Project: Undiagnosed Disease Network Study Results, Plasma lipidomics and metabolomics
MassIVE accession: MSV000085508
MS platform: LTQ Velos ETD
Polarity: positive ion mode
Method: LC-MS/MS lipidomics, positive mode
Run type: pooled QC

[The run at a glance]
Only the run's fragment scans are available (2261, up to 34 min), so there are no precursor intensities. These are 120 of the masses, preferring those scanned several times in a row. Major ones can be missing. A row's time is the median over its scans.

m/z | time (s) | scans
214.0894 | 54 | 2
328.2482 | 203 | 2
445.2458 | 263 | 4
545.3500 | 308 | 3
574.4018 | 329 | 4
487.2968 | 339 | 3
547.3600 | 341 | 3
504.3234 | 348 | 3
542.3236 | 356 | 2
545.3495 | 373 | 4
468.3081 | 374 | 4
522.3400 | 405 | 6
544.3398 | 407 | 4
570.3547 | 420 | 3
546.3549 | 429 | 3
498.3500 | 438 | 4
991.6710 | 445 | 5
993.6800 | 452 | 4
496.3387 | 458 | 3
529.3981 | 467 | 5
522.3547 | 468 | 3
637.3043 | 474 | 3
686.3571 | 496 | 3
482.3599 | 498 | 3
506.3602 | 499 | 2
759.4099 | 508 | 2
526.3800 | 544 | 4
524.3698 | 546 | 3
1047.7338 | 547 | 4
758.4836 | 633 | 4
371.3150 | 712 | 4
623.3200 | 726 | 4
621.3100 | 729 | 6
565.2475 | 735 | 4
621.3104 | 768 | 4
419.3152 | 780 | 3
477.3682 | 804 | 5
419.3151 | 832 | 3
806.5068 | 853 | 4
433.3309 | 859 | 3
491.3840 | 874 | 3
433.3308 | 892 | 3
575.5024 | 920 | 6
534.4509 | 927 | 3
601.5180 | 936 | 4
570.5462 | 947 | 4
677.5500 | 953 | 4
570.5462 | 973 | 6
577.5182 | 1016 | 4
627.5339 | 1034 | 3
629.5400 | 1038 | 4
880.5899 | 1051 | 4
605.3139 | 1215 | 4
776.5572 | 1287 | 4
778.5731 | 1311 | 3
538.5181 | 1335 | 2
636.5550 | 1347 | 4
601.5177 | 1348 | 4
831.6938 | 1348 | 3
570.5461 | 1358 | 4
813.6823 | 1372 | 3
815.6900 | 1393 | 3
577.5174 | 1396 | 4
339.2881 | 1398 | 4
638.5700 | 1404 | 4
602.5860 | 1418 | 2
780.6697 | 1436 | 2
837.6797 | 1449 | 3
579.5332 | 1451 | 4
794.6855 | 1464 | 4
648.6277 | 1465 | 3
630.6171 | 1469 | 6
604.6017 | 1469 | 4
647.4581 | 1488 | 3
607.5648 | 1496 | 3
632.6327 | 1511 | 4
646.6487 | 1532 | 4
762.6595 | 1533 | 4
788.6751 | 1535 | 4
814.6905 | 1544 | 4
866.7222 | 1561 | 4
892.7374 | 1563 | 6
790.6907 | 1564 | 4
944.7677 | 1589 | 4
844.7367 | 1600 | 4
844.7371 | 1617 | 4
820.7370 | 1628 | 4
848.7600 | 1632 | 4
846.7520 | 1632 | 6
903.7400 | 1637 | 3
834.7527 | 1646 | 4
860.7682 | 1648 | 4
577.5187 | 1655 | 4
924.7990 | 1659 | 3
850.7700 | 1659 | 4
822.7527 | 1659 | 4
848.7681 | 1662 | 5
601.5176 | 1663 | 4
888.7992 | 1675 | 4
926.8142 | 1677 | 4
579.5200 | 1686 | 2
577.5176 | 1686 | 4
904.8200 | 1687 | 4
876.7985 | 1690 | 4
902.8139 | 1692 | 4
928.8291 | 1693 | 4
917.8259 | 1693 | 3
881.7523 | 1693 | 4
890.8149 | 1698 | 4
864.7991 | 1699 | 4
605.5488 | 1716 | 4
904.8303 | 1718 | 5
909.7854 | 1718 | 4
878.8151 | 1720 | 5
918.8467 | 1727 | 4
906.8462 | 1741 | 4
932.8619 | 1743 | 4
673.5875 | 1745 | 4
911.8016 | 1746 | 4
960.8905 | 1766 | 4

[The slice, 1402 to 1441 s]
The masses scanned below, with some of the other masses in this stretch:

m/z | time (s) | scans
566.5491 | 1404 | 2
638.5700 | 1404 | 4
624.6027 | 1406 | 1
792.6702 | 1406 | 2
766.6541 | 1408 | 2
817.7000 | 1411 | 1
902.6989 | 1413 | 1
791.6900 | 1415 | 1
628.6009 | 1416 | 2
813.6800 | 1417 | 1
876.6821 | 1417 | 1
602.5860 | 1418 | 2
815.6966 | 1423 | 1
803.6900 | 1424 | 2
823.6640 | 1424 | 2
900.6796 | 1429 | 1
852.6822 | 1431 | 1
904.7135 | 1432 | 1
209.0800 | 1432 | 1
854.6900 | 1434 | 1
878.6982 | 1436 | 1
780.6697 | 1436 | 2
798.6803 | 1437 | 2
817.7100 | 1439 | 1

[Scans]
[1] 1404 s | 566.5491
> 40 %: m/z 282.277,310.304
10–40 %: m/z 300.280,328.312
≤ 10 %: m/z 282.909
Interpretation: Ion formula probably C36H72NO3+. This scan alone may not settle the call.

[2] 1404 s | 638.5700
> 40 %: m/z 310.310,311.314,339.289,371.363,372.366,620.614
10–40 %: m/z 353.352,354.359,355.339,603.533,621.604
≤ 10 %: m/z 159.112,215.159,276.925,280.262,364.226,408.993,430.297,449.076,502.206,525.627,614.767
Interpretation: Ion formula probably C39H76NO5+.

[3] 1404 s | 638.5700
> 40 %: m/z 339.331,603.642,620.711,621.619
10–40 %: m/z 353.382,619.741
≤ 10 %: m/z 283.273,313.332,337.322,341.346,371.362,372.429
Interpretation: Ion formula probably C39H76NO5+. This scan alone may not settle the call. Much of the strong signal is not assigned to this ion.

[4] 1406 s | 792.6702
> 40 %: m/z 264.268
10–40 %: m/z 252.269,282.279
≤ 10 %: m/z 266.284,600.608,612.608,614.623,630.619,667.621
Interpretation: Probably HexCer 42:2;O2, C48H91NO8, as [M+H-H2O]+.
Fragment ions:
252.269 C17H34N+
264.268 C18H34N+
282.279 C18H36NO+
614.623 C42H80NO+

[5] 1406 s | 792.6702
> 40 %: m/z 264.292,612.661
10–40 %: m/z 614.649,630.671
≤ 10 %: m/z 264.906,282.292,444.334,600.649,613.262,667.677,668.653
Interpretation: Ion formula C48H90NO7+; adduct and structure open. This scan alone may not settle the call.

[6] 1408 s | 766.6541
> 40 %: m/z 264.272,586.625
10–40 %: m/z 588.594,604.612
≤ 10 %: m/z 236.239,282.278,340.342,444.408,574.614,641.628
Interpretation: Ion formula C46H88NO7+; adduct and structure open. This scan alone may not settle the call.

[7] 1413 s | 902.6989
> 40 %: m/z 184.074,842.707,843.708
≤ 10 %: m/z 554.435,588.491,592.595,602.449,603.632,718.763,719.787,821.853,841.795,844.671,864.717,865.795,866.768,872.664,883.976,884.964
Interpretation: Probably PC O-46:7, C54H96NO7P, as [M+H]+.

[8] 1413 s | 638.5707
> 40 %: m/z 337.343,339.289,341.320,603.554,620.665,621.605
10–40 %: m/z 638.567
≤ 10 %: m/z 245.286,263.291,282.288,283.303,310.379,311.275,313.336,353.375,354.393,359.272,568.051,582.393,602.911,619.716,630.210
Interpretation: Ion formula probably C39H76NO5+.

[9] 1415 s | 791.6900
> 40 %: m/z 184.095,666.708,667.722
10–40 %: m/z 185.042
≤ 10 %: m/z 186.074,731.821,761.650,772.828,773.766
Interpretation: Ion formula probably C45H94N2O6P+. The selected precursor is its M+2 isotope peak.

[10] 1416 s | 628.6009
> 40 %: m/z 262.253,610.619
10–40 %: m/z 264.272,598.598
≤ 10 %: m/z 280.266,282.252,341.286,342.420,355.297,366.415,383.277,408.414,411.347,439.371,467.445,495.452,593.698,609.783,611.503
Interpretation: Ion formula probably C42H78NO2+. This scan alone may not settle the call. Much of the strong signal is not assigned to this ion.

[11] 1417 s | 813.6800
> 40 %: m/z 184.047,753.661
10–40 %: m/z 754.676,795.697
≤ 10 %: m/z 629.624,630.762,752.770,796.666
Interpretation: Ion formula probably C47H94N2O6P+. This scan alone may not settle the call.

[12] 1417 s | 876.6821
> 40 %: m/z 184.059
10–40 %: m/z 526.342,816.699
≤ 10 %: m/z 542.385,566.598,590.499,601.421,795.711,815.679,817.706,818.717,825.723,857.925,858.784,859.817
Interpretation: Ion formula probably C52H95NO7P+. This scan alone may not settle the call.

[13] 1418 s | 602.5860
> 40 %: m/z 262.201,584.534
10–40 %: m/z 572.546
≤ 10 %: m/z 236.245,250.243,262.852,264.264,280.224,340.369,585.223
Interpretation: Ion formula C40H76NO2+; adduct and structure open. This scan alone may not settle the call. Much of the strong signal is not assigned to this ion.

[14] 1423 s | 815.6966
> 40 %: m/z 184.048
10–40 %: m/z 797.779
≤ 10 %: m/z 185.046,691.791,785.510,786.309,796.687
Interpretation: Ion formula probably C47H96N2O6P+.

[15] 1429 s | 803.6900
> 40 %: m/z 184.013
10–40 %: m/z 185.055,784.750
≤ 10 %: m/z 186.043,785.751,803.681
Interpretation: Ion formula probably C46H94N2O6P+. The selected precursor is its M+2 isotope peak.

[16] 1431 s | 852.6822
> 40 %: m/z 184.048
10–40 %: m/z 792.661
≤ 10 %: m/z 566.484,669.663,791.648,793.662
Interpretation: Ion formula probably C50H95NO7P+. This scan alone may not settle the call.

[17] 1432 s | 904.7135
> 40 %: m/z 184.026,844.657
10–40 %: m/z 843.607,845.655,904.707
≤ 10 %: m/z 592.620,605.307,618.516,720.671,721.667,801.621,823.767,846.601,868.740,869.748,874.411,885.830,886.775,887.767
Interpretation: Ion formula probably C54H99NO7P+. This scan alone may not settle the call.

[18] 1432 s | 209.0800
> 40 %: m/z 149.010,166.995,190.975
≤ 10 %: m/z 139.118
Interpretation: Ion formula probably C11H13O4+. This scan alone may not settle the call. Much of the strong signal is not assigned to this ion.

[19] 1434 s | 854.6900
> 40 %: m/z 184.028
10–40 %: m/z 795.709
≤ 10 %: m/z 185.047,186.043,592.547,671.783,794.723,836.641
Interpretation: Ion formula probably C50H95NO7P+. The selected precursor is its M+2 isotope peak.

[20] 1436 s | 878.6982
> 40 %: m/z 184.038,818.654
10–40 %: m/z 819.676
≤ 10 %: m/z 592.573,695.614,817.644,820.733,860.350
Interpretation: Probably PC O-44:5, C52H96NO7P, as [M+H]+. This scan alone may not settle the call.
Fragment ions:
184.038 C11H6NO2+
817.644 C50H90O6P+ loss of C2H7NO
818.654 C50H91O6P+•

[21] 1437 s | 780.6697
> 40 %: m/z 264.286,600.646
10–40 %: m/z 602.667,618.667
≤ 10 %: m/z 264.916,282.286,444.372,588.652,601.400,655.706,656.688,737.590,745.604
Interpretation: C47H90NO7+; most likely C47H91NO8 as [M+H-H2O]+. No structure assigned. Likely class: Sphingolipids. This scan alone may not settle the call.
Fragment ions:
600.646 C42H82N+

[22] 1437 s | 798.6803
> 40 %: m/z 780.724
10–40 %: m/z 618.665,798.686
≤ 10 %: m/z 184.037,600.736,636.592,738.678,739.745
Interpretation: Ion formula C47H92NO8+; adduct and structure open. This scan alone may not settle the call. Much of the strong signal is not assigned to this ion.

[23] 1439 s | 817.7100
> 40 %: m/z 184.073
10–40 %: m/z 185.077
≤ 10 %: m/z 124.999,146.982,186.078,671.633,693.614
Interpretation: Ion formula probably C47H98N2O6P+. This scan alone may not settle the call.
Fragment ions:
184.073 C5H15NO4P+
693.614 C40H86O6P+

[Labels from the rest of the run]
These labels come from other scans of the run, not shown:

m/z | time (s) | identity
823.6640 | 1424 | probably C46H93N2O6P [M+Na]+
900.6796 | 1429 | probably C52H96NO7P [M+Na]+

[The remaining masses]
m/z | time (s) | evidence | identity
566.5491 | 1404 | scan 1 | tentatively C36H72NO3+
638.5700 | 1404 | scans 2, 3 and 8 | tentatively C39H76NO5+
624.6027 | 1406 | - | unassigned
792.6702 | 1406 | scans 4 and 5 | likely HexCer 42:2;O2, C48H91NO8 [M+H-H2O]+
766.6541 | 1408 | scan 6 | probably C46H88NO7+
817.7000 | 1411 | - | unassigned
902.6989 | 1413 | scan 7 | likely PC O-46:7, C54H96NO7P [M+H]+
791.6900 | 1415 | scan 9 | perhaps an isotope peak of C45H94N2O6P+
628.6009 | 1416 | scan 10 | tentatively C42H78NO2+ (the spectrum may be mixed)
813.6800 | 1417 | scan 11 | tentatively C47H94N2O6P+
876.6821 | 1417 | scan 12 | tentatively C52H95NO7P+
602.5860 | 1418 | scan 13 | probably C40H76NO2+ (the spectrum may be mixed)
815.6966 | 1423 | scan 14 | tentatively C47H96N2O6P+
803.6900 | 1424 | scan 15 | perhaps an isotope peak of C46H94N2O6P+
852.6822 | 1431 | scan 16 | tentatively C50H95NO7P+
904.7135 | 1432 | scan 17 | tentatively C54H99NO7P+
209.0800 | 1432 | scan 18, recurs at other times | tentatively C11H13O4+ (the spectrum may be mixed) (perhaps background, or a peak's tail)
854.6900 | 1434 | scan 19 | perhaps an isotope peak of C50H95NO7P+
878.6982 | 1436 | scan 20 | likely PC O-44:5, C52H96NO7P [M+H]+
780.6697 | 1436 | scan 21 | probably C47H91NO8 [M+H-H2O]+
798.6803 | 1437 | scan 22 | probably C47H92NO8+ (the spectrum may be mixed)
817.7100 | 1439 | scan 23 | tentatively C47H98N2O6P+